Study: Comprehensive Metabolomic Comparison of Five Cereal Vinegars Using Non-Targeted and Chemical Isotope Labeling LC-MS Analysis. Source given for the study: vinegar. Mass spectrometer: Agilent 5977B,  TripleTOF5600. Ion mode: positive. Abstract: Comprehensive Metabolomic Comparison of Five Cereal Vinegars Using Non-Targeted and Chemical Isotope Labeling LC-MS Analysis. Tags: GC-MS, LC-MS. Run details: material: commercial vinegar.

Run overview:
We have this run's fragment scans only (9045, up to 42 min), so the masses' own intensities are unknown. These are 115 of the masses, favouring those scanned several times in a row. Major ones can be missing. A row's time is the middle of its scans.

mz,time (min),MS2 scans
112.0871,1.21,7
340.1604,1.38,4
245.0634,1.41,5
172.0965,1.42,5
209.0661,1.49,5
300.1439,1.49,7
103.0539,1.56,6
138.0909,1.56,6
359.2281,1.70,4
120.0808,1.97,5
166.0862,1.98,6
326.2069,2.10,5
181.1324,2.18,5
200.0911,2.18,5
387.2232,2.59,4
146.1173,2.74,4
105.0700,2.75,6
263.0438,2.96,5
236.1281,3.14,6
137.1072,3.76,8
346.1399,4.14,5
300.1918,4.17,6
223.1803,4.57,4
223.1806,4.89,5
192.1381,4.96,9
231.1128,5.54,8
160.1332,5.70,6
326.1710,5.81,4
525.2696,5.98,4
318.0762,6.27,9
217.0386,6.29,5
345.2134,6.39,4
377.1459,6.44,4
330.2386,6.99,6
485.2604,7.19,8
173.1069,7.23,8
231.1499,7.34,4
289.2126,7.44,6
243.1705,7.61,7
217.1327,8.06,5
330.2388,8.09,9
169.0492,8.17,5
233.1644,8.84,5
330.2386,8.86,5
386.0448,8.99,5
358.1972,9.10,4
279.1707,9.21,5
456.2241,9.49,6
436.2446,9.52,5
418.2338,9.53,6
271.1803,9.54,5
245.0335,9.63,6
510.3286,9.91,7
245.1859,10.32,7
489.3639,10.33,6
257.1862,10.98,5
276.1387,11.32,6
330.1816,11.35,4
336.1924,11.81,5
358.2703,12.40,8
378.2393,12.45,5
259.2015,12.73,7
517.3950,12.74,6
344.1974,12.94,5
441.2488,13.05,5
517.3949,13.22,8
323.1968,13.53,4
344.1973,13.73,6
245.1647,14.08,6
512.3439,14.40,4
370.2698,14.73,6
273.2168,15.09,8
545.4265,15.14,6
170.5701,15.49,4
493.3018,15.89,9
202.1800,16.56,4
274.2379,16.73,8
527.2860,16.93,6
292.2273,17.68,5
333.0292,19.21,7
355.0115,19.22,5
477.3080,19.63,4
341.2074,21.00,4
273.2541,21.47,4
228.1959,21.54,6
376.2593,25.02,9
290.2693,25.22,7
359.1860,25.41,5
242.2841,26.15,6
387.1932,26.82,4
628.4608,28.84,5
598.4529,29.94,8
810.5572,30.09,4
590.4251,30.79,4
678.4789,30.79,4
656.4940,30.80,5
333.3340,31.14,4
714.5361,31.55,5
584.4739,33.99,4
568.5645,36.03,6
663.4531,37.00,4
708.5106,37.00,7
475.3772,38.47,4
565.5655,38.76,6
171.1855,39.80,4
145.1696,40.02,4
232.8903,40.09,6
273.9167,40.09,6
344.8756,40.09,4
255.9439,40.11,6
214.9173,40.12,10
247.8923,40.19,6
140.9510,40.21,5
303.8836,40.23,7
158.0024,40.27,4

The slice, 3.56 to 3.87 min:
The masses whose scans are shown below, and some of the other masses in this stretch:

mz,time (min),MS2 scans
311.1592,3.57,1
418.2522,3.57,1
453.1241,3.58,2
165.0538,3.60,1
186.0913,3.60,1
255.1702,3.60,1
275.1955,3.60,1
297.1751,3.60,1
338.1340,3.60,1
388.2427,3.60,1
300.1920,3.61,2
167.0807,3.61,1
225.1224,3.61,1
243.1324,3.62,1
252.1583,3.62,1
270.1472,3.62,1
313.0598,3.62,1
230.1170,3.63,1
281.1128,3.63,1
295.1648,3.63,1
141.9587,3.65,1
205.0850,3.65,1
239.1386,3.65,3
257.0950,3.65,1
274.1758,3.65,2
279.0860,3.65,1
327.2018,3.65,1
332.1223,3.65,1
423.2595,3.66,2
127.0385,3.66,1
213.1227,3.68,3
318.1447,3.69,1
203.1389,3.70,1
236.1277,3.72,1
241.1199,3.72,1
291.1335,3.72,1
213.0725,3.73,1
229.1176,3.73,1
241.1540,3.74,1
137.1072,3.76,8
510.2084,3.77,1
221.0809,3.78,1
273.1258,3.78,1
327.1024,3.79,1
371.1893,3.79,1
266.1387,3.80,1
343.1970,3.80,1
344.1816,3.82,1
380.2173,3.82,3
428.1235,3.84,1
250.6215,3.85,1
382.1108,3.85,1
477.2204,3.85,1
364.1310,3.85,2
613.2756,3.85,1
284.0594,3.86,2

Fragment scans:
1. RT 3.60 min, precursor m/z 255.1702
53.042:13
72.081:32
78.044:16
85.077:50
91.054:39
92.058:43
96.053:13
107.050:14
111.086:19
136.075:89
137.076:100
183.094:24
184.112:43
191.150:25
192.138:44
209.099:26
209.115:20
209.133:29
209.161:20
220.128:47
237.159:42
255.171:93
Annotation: Best ion formula, uncertain: C13H23N2O3+. Estimated probability 0.60.
Annotated peaks:
- 72.081 = C4H10N+ loss of C9H13NO3
- 85.077 = C4H9N2+ loss of C9H14O3
- 91.054 = C7H7+ loss of C6H16N2O3
- 107.050 = C7H7O+ loss of C6H16N2O2
- 136.075 = C8H10NO+ loss of C5H13NO2
- 184.112 = C13H14N+
- 192.138 = C12H18NO+ loss of CH5NO2
- 237.159 = C13H21N2O2+ loss of H2O
- 255.171 = C13H23N2O3+ precursor

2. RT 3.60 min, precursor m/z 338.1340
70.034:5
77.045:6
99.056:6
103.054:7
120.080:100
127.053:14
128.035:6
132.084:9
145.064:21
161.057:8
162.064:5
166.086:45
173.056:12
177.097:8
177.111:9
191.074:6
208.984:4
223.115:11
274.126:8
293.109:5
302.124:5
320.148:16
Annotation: Likely formula C15H19N3O6 ([M+H]+, ion C15H20N3O6+). Estimated probability 0.89.
Annotated peaks:
- 99.056 = C4H7N2O+
- 103.054 = C8H7+
- 120.080 = C8H10N+
- 128.035 = C5H6NO3+
- 145.064 = C8H7N3+•
- 161.057 = C5H9N2O4+ loss of C10H11NO2
- 166.086 = C9H12NO2+ loss of C6H8N2O4
- 173.056 = C6H9N2O4+ loss of C9H11NO2
Ranked candidates for C15H19N3O6 [M+H]+:
- Asp-Gly-Phe, NC(CC(=O)O)C(=O)NCC(=O)NC(Cc1ccccc1)C(=O)O, p=15%
- Gly-Asp-Phe, NCC(=O)NC(CC(=O)O)C(=O)NC(Cc1ccccc1)C(=O)O, p=8%
- NCC(=O)NC(CC(=O)NC(Cc1ccccc1)C(=O)O)C(=O)O, p=5%
- not listed, p=72%

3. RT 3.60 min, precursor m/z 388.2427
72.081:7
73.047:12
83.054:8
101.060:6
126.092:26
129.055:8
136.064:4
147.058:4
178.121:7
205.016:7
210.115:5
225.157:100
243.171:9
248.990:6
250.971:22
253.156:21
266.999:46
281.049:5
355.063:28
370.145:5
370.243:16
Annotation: Fragments with one fitting formula: 129.055 C6H9O3+, 72.081 C4H10N+.

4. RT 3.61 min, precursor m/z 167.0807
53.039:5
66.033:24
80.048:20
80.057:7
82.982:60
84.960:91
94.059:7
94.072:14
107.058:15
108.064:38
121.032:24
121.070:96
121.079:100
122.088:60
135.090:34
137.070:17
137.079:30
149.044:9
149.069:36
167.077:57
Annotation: Neutral losses: CH2O to 137.070. Fragments with one fitting formula: 53.039 C4H5+.

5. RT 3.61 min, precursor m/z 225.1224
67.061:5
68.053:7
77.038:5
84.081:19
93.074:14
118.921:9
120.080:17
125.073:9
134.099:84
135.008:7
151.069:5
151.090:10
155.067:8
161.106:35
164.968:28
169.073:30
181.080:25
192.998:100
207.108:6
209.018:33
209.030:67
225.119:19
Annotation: Best ion formula, uncertain: C11H17N2O3+. This spectrum alone may not be enough to confirm it. Much of the strong signal is not assigned to this ion.

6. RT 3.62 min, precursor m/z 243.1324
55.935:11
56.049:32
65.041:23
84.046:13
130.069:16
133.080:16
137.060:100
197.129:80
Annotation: Best ion formula, uncertain: C11H19N2O4+. Estimated probability 0.68.
Annotated peaks:
- 56.049 = C3H6N+ loss of C8H13NO4
- 137.060 = C8H9O2+ loss of C3H10N2O2
- 197.129 = C10H17N2O2+ loss of CH2O2
Ranked candidates for C11H18N2O4 [M+H]+:
- Pyroglutamylleucine, CC(C)CC(NC(=O)C1CCC(=O)N1)C(=O)O, p=20%
- not listed, p=80%

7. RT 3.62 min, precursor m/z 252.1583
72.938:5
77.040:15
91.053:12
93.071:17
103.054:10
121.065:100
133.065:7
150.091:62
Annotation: Likely formula C14H21NO3 ([M+H]+, ion C14H22NO3+). Estimated probability 0.98.
Annotated peaks:
- 77.040 = C6H5+ loss of C8H17NO3
- 91.053 = C7H7+ loss of C7H15NO3
- 93.071 = C7H9+ loss of C7H13NO3
- 103.054 = C8H7+ loss of C6H15NO3
- 121.065 = C8H9O+ loss of C6H13NO2
- 133.065 = C9H9O+ loss of C5H13NO2
- 150.091 = C9H12NO+ loss of C5H10O2
Ranked candidates for C14H21NO3 [M+H]+:
- tert-butyl 2-[2-(3-hydroxyphenyl)ethylamino]acetate, CC(C)(C)OC(=O)CNCCc1cccc(O)c1, p=9%
- CC(C)CC(NCCc1ccc(O)cc1)C(=O)O, p=3%
- not listed, p=88%

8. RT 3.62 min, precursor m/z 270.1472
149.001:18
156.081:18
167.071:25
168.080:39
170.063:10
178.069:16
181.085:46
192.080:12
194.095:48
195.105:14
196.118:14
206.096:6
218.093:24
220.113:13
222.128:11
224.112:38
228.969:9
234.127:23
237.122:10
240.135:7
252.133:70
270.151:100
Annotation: Neutral losses: 2 H2O to 234.127.

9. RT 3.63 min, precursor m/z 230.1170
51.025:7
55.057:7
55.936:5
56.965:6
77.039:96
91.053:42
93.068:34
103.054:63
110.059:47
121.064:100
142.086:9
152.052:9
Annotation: Best ion formula, uncertain: C14H16NO2+. This spectrum alone may not be enough to confirm it. Estimated probability 0.60.
Annotated peaks:
- 77.039 = C6H5+ loss of C8H11NO2
- 103.054 = C8H7+ loss of C6H9NO2
- 110.059 = C6H8NO+ loss of C8H8O
- 142.086 = C7H12NO2+ loss of C7H4

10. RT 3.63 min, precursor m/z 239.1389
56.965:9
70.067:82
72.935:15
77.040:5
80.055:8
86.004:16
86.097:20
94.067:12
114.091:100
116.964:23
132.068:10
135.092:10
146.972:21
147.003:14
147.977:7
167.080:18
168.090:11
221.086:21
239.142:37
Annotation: Likely formula C12H18N2O3 ([M+H]+, ion C12H19N2O3+).

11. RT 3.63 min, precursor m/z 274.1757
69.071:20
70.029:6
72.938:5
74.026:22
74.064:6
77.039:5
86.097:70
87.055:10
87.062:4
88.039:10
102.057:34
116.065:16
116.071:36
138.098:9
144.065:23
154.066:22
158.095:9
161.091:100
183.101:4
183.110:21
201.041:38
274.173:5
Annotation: Likely formula C12H23N3O4 ([M+H]+, ion C12H24N3O4+).

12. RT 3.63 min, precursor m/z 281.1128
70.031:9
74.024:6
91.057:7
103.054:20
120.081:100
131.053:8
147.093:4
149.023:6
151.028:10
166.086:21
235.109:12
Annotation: Tentatively beta-aspartyl-phenylalanine, NC(CC(=O)NC(Cc1ccccc1)C(=O)O)C(=O)O (C13H16N2O5, [M+H]+). Estimated probability 0.51.
Annotated peaks:
- 74.024 = C2H4NO2+
- 103.054 = C8H7+ loss of C5H10N2O5
- 120.081 = C8H10N+ loss of C5H7NO5
- 147.093 = C9H11N2+ loss of C4H6O5
- 149.023 = C8H5O3+ loss of C5H12N2O2
- 166.086 = C9H12NO2+ loss of C4H5NO3
- 235.109 = C12H15N2O3+ loss of CH2O2
Ranked candidates for C13H16N2O5 [M+H]+:
- beta-aspartyl-phenylalanine, NC(CC(=O)NC(Cc1ccccc1)C(=O)O)C(=O)O, p=51%
- Asp-Phe, NC(CC(=O)O)C(=O)NC(Cc1ccccc1)C(=O)O, p=6%
- not listed, p=43%

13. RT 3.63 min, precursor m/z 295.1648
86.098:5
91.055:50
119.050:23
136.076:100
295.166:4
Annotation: H-Tyr-Leu-OH, CC(C)CC(NC(=O)C(N)Cc1ccc(O)cc1)C(=O)O or a close isomer (C15H22N2O4, [M+H]+). Estimated probability 0.94.
Annotated peaks:
- 91.055 = C7H7+
- 119.050 = C8H7O+ loss of C7H16N2O3
- 136.076 = C8H10NO+ loss of C7H13NO3
- 295.166 = C15H23N2O4+ precursor
Ranked candidates for C15H22N2O4 [M+H]+:
- H-Tyr-Leu-OH, CC(C)CC(NC(=O)C(N)Cc1ccc(O)cc1)C(=O)O, p=20%
- H-Tyr-Ile-OH, CCC(C)C(NC(=O)C(N)Cc1ccc(O)cc1)C(=O)O, p=9%
- not listed, p=71%

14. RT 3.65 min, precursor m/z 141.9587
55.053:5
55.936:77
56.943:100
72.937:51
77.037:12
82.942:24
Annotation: Reads as inorganic or metal-containing ion. Estimated probability 0.80.

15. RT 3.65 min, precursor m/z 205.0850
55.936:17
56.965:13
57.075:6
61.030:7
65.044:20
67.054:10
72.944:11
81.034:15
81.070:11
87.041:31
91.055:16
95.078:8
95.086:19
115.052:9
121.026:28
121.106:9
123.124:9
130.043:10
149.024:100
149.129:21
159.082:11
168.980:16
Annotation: The ion is C12H13O3+.

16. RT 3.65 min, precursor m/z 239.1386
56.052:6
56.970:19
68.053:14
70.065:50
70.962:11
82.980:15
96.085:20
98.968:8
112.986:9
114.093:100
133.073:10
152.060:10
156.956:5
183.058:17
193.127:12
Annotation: Best ion formula, uncertain: C12H19N2O3+. This scan alone may not settle the call. Much of the strong signal is not assigned to this ion.

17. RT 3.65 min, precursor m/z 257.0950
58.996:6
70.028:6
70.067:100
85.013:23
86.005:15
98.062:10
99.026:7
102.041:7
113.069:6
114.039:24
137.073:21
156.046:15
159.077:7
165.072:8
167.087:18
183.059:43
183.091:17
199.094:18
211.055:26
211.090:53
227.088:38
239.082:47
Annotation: Neutral losses: CH2O2 to 211.090.

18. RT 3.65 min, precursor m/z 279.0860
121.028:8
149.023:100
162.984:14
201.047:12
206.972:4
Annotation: Ranked ion formulas (unconfirmed): C14H15O6+ 0.94. Top candidate: [M+H]+ of C14H14O6. Assuming C14H15O6+: assigned ions: 149.023 C8H5O3+, 121.028 C7H5O2+.

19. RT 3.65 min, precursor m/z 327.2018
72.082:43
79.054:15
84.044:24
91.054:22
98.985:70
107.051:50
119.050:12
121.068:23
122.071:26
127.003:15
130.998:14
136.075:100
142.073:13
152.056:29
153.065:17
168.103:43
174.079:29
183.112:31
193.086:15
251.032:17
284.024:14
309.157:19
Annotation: Best ion formula, uncertain: C14H31O8+. This spectrum alone may not be enough to confirm it. Much of the strong signal is not assigned to this ion.

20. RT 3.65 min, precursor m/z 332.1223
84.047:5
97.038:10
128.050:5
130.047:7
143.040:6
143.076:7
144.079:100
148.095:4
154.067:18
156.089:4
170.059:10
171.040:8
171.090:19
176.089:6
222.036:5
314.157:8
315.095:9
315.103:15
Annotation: Fragments with one fitting formula: 171.040 C6H7N2O4+, 128.050 C9H6N+.

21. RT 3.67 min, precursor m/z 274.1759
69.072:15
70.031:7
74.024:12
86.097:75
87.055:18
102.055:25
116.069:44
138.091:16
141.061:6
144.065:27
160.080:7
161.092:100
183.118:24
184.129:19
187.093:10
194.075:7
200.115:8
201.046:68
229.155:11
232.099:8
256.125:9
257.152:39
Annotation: Likely formula C12H23N3O4 ([M+H]+, ion C12H24N3O4+). Estimated probability 0.81.
Annotated peaks:
- 74.024 = C2H4NO2+
- 86.097 = C5H12N+ loss of C7H12N2O4
- 87.055 = C3H7N2O+ loss of C9H17NO3
- 102.055 = C4H8NO2+ loss of C8H16N2O2
- 138.091 = C8H12NO+ loss of C4H12N2O3
- 144.065 = C6H10NO3+ loss of C6H14N2O
- 161.092 = C6H13N2O3+ loss of C6H11NO
- 229.155 = C11H21N2O3+ loss of CH3NO

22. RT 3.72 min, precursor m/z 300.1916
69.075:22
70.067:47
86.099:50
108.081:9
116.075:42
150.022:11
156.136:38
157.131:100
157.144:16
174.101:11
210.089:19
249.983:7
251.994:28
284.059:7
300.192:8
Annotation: Likely formula C14H25N3O4 ([M+H]+, ion C14H26N3O4+). Much of the strong signal is not assigned to this ion.

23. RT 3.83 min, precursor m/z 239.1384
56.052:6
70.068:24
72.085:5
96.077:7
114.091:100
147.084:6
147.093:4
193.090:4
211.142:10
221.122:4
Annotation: Likely formula C12H18N2O3 ([M+H]+, ion C12H19N2O3+). This scan alone may not settle the call. Estimated probability 0.81.
Annotated peaks:
- 114.091 = C6H12NO+ loss of C6H7NO2
- 147.093 = C9H11N2+ loss of C3H8O3

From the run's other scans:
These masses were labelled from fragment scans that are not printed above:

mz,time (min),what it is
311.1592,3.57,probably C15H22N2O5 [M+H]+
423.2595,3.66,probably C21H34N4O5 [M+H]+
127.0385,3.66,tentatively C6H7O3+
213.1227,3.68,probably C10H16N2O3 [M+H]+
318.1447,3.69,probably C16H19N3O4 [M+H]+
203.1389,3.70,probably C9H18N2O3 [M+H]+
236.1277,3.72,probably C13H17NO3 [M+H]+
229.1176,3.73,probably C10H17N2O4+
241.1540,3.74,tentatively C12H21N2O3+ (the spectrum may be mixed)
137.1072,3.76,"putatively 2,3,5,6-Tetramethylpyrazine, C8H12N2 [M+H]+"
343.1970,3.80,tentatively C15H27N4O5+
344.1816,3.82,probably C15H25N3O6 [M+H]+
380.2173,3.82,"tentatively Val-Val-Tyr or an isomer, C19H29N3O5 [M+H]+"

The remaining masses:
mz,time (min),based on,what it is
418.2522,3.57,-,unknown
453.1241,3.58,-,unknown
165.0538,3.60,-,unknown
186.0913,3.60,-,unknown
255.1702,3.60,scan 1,tentatively C13H23N2O3+
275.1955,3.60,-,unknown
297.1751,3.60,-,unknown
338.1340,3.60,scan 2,probably C15H19N3O6 [M+H]+
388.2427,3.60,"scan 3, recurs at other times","unknown (perhaps background, or a peak's tail)"
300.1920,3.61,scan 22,probably C14H25N3O4 [M+H]+ (the spectrum may be mixed)
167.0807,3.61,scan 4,unknown
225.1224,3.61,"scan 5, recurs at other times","tentatively C11H17N2O3+ (the spectrum may be mixed) (perhaps background, or a peak's tail)"
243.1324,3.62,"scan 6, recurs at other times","tentatively C11H19N2O4+ (perhaps background, or a peak's tail)"
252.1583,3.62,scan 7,probably C14H21NO3 [M+H]+
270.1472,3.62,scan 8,unknown
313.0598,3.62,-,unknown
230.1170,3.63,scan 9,tentatively C14H16NO2+
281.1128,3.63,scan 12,"tentatively beta-aspartyl-phenylalanine, C13H16N2O5 [M+H]+"
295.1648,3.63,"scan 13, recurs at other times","H-Tyr-Leu-OH or an isomer, C15H22N2O4 [M+H]+ (perhaps background, or a peak's tail)"
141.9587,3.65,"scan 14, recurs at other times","probably an inorganic or metal-containing ion (perhaps background, or a peak's tail)"
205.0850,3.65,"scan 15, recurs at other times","probably C12H13O3+ (perhaps background, or a peak's tail)"
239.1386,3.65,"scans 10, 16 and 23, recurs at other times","probably C12H18N2O3 [M+H]+ (perhaps background, or a peak's tail)"
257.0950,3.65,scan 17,unknown
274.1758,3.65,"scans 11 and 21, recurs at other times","probably C12H23N3O4 [M+H]+ (perhaps background, or a peak's tail)"
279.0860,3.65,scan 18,unknown
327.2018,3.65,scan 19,tentatively C14H31O8+ (the spectrum may be mixed)
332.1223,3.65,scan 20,unknown
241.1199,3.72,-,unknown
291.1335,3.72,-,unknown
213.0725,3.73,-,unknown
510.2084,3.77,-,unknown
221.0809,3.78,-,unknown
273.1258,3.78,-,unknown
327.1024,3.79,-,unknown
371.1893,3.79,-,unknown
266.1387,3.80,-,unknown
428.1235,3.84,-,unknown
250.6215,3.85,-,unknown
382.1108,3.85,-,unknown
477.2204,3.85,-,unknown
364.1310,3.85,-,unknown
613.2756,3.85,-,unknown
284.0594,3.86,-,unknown